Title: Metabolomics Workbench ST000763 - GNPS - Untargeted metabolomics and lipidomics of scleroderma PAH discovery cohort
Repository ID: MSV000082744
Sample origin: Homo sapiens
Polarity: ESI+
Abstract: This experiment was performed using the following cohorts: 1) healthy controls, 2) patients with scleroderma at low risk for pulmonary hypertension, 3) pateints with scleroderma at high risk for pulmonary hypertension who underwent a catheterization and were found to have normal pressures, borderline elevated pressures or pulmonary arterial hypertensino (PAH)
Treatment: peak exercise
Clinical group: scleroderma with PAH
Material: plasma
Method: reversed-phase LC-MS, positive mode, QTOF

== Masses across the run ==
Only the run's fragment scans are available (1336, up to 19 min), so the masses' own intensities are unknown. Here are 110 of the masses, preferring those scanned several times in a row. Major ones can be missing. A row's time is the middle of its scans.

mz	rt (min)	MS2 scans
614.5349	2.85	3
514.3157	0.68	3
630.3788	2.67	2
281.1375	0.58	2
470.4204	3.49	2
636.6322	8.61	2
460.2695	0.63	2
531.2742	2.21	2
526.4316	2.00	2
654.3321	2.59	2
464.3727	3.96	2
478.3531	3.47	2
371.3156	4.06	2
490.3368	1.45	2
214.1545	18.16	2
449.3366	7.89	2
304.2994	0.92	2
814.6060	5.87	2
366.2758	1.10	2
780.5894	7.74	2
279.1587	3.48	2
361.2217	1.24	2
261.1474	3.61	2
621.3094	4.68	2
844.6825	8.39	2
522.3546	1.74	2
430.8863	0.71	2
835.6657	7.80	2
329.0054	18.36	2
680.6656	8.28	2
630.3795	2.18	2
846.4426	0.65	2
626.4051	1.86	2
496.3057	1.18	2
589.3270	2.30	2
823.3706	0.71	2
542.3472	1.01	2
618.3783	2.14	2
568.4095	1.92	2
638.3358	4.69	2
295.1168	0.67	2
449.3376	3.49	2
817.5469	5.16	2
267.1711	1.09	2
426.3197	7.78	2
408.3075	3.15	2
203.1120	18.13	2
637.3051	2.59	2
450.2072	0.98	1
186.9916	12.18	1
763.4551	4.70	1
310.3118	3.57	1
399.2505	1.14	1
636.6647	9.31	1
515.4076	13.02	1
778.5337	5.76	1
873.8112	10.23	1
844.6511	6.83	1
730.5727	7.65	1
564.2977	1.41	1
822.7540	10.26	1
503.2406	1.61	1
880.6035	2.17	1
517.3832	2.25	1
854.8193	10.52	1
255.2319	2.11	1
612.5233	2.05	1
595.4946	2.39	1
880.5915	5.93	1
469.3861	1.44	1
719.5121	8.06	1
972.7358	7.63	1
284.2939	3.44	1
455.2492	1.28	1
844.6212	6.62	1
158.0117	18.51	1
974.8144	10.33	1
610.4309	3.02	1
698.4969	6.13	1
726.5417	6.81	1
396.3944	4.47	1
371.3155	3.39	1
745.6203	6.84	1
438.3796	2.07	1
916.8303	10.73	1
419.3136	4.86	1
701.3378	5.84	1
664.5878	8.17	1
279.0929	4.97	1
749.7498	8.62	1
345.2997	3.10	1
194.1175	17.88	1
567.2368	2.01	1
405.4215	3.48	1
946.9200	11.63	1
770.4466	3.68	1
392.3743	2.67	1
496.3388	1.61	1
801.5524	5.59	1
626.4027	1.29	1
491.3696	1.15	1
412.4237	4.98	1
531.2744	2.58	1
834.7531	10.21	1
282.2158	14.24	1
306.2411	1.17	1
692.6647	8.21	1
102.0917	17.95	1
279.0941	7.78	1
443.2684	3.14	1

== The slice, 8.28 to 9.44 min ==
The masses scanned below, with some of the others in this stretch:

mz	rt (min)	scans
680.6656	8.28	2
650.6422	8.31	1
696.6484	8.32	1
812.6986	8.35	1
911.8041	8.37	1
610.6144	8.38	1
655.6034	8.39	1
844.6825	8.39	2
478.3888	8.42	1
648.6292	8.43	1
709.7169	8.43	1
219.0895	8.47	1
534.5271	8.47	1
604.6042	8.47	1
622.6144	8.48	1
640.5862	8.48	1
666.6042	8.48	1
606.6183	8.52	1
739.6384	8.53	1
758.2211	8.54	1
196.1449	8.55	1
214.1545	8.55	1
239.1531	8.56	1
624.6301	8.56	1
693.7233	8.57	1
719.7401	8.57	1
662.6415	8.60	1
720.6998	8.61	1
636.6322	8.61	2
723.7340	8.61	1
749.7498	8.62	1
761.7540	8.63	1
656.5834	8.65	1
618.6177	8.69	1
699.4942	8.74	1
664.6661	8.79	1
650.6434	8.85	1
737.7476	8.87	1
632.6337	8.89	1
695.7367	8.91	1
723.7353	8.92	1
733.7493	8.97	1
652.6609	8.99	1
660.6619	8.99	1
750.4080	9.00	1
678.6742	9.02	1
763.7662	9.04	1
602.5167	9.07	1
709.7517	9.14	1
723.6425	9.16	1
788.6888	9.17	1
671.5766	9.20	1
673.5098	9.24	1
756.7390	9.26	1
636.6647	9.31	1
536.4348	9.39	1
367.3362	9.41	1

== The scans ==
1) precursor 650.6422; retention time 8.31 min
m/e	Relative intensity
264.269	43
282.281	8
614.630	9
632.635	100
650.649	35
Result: The fragments point to ceramide: Cer 18:1;O2/24:0, C42H83NO3, [M+H]+. Double-bond positions are not determined.
Annotated peaks:
- 264.269 = C18H34N+
- 282.281 = C18H36NO+
- 632.635 = C42H82NO2+
- 650.649 = precursor

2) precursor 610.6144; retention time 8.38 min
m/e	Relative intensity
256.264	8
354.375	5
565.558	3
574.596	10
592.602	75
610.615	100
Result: Tentatively the lipid Cer 39:0;O2 (C39H79NO3, [M+H]+).
Annotated peaks:
- 256.264 = C16H34NO+
- 354.375 = C23H48NO+
- 565.558 = C37H73O3+
- 574.596 = C39H76NO+
- 592.602 = C39H78NO2+
- 610.615 = precursor

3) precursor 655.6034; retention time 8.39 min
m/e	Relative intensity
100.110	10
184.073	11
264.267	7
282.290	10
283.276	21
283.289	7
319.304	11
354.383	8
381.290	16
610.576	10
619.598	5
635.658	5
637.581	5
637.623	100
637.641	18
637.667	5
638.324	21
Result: Tentative composition C39H79N2O5+. Another ion of the same compound would help confirm this.

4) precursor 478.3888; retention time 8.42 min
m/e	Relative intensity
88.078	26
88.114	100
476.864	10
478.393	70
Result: Tentative composition C29H52NO4+. A better scan would help confirm this. Much of the strong signal is not assigned to this ion.

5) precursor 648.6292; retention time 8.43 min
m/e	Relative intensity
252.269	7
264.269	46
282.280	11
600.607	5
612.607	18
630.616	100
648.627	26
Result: ceramide; Cer 18:1;O2/24:1; C42H81NO3; [M+H]+. Double-bond positions are not determined.
Annotated peaks:
- 252.269 = C17H34N+
- 264.269 = C18H34N+
- 282.280 = C18H36NO+
- 600.607 = C41H78NO+
- 612.607 = C42H78NO+
- 630.616 = C42H80NO2+
- 648.627 = precursor

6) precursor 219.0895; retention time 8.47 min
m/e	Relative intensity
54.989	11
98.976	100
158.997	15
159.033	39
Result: Likely metal adduct ion.

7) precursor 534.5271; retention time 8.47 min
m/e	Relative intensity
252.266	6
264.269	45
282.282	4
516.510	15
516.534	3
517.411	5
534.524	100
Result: Level 3: Cer 18:1;O2/17:0 | C35H69NO3 | [M+H-H2O]+. Double-bond positions are not determined.
Annotated peaks:
- 264.269 = C18H34N+
- 534.524 = precursor

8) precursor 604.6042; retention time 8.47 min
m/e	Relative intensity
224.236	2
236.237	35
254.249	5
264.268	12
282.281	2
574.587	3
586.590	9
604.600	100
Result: The ion is C40H78NO2+. Class: Sphingolipids.
Annotated peaks:
- 224.236 = C15H30N+
- 236.237 = C16H30N+
- 254.249 = C16H32NO+
- 264.268 = C18H34N+
- 282.281 = C18H36NO+
- 586.590 = C40H76NO+
- 604.600 = precursor

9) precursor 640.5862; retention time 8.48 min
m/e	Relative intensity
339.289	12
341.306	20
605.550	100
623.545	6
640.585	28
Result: Likely formula C39H74O5 ([M+NH4]+, ion C39H78NO5+). Class: Glycerolipids.
Annotated peaks:
- 339.289 = C21H39O3+
- 341.306 = C21H41O3+
- 605.550 = C39H73O4+
- 640.585 = precursor

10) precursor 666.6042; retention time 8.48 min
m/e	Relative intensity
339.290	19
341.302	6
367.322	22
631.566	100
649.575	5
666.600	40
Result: [M+NH4]+ of DG 18:1_20:1, C41H76O5 (rule-based lipid annotation). Double-bond positions are not determined.
Annotated peaks:
- 339.290 = C21H39O3+
- 367.322 = C23H43O3+
- 631.566 = C41H75O4+
- 649.575 = C41H77O5+
- 666.600 = precursor

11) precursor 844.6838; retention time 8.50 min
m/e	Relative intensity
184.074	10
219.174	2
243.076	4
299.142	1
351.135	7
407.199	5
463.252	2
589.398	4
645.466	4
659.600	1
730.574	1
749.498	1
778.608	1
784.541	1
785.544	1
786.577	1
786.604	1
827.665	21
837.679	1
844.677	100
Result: Tentative composition C48H95NO8P+. A better scan would help confirm this.

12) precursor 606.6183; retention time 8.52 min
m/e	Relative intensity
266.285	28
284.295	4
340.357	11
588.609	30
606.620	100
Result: The ion is C40H80NO2+. Class: Sphingolipids.
Annotated peaks:
- 266.285 = C18H36N+
- 284.295 = C18H38NO+
- 340.357 = C22H46NO+
- 588.609 = C40H78NO+
- 606.620 = precursor

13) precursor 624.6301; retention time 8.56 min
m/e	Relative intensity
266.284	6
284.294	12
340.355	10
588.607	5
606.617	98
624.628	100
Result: Cer 40:0;O2, C40H81NO3, [M+H]+ (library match).
Annotated peaks:
- 266.284 = C18H36N+
- 284.294 = C18H38NO+
- 340.355 = C22H46NO+
- 588.607 = C40H78NO+
- 606.617 = C40H80NO2+
- 624.628 = precursor

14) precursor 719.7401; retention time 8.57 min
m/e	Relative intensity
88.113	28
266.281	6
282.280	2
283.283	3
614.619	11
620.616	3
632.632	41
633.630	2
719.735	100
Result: Small ions: 88.113 C5H14N+. Ranked ion formulas (unconfirmed): C47H95N2O2+, score 0.26.

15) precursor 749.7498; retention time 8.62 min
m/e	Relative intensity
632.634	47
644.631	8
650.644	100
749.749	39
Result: Probably Cer 48:2;O2, C48H93NO3, as [M+NH4]+. A better scan would help confirm this.
Annotated peaks:
- 632.634 = C42H82NO2+
- 650.644 = C42H84NO3+
- 749.749 = precursor

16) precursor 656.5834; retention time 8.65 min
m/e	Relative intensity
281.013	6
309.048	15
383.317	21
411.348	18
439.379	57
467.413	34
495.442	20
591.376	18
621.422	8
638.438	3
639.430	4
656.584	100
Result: Level 3: TG 36:0 | C39H74O6 | [M+NH4]+.
Annotated peaks:
- 383.317 = C23H43O4+
- 411.348 = C25H47O4+
- 439.379 = C27H51O4+
- 467.413 = C29H55O4+
- 495.442 = C31H59O4+
- 656.584 = precursor

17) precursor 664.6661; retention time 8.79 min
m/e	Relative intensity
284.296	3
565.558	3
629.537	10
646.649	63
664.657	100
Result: Tentative composition C43H86NO3+. A better scan would help confirm this.
Annotated peaks:
- 284.296 = C18H38NO+
- 565.558 = C37H73O3+
- 646.649 = C43H84NO2+
- 664.657 = precursor

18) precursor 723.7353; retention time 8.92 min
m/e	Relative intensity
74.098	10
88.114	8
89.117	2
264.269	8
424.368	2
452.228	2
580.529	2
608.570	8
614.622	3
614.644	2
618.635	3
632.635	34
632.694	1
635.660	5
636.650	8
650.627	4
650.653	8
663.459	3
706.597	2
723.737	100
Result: Ranked ion formulas (unconfirmed): C46H95N2O3+, score 0.09.

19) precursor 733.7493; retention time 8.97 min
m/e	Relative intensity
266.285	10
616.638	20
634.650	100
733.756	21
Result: Ranked ion formulas (unconfirmed): C48H97N2O2+, score 0.68. If C48H97N2O2+: assigned ions: 634.650 C42H84NO2+, 616.638 C42H82NO+, 266.285 C18H36N+.

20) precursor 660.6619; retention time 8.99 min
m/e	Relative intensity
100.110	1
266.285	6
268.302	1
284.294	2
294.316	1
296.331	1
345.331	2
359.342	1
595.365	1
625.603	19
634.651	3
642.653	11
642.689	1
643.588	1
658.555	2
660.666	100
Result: Tentative composition C44H86NO2+. A better scan would help confirm this.
Annotated peaks:
- 266.285 = C18H36N+
- 268.302 = C18H38N+
- 284.294 = C18H38NO+
- 294.316 = C20H40N+
- 296.331 = C20H42N+
- 634.651 = C42H84NO2+
- 642.653 = C44H84NO+
- 660.666 = precursor

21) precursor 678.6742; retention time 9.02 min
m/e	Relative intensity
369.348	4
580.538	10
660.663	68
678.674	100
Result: Tentatively the lipid Cer 44:1;O2 (C44H87NO3, [M+H]+). A better scan would help confirm this.
Annotated peaks:
- 660.663 = C44H86NO2+
- 678.674 = precursor

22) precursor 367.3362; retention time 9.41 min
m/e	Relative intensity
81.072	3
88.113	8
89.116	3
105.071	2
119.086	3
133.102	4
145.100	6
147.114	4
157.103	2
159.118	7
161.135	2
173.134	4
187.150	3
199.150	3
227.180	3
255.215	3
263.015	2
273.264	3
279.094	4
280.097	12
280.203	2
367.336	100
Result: Tentative composition C27H43+. A better scan would help confirm this.

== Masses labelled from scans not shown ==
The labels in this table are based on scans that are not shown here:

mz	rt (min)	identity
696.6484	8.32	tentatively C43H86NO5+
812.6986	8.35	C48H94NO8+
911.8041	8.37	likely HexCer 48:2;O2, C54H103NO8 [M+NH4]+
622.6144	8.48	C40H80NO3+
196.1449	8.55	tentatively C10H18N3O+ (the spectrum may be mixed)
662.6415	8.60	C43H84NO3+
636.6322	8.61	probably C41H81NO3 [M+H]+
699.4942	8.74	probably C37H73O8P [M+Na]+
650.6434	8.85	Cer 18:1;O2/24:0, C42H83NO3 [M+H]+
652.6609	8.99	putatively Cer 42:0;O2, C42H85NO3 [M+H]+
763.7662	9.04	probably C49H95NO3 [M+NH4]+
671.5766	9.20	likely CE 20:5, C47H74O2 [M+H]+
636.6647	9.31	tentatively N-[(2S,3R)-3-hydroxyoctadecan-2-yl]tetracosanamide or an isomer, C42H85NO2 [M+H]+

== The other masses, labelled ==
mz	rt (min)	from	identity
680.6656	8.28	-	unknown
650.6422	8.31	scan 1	Cer 18:1;O2/24:0, C42H83NO3 [M+H]+
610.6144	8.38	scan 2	tentatively Cer 39:0;O2, C39H79NO3 [M+H]+
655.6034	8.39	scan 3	tentatively C39H79N2O5+
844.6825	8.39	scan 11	tentatively C48H95NO8P+
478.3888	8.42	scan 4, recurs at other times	tentatively C29H52NO4+ (the spectrum may be mixed) (perhaps background, or a peak's tail)
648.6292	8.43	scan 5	Cer 18:1;O2/24:1, C42H81NO3 [M+H]+
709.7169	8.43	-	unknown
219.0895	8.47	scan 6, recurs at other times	probably a metal adduct ion (perhaps background, or a peak's tail)
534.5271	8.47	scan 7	Cer 18:1;O2/17:0, C35H69NO3 [M+H-H2O]+
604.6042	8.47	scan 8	C40H78NO2+
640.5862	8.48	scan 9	probably C39H74O5 [M+NH4]+
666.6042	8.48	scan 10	DG 18:1_20:1, C41H76O5 [M+NH4]+
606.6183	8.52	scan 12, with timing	probably [M+H-H2O]+ of the molecule that gives 624.6301 (putatively Cer 40:0;O2)
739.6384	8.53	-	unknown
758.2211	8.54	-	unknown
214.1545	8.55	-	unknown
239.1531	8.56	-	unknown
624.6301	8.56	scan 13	putatively Cer 40:0;O2, C40H81NO3 [M+H]+
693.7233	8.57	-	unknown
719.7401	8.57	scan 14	unknown
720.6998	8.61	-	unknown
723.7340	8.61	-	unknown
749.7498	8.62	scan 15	likely Cer 48:2;O2, C48H93NO3 [M+NH4]+
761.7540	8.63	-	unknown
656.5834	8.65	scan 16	TG 36:0, C39H74O6 [M+NH4]+
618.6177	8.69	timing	probably [M+H-H2O]+ of the molecule that gives 636.6322 (C41H81NO3)
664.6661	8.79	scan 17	tentatively C43H86NO3+
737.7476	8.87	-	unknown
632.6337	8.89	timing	probably [M+H-H2O]+ of the molecule that gives 650.6434 (Cer 18:1;O2/24:0)
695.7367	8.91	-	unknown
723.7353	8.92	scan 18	unknown
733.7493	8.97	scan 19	unknown
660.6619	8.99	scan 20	tentatively C44H86NO2+
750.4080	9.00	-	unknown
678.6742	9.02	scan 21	tentatively Cer 44:1;O2, C44H87NO3 [M+H]+
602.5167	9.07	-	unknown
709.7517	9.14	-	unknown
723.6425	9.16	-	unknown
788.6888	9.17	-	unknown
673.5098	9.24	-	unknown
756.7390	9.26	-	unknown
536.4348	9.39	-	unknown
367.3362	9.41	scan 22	tentatively C27H43+

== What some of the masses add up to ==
- At 8.56 min, 2 masses probably come from one molecule, putatively Cer 40:0;O2 (C40H81NO3): 624.6301 [M+H]+ and 606.6183 [M+H-H2O]+.
- At 8.61 min, 2 masses probably come from one molecule, C41H81NO3: 636.6322 [M+H]+ and 618.6177 [M+H-H2O]+.
- At 8.85 min, 2 masses probably come from one molecule, Cer 18:1;O2/24:0 (C42H83NO3): 650.6434 [M+H]+ and 632.6337 [M+H-H2O]+.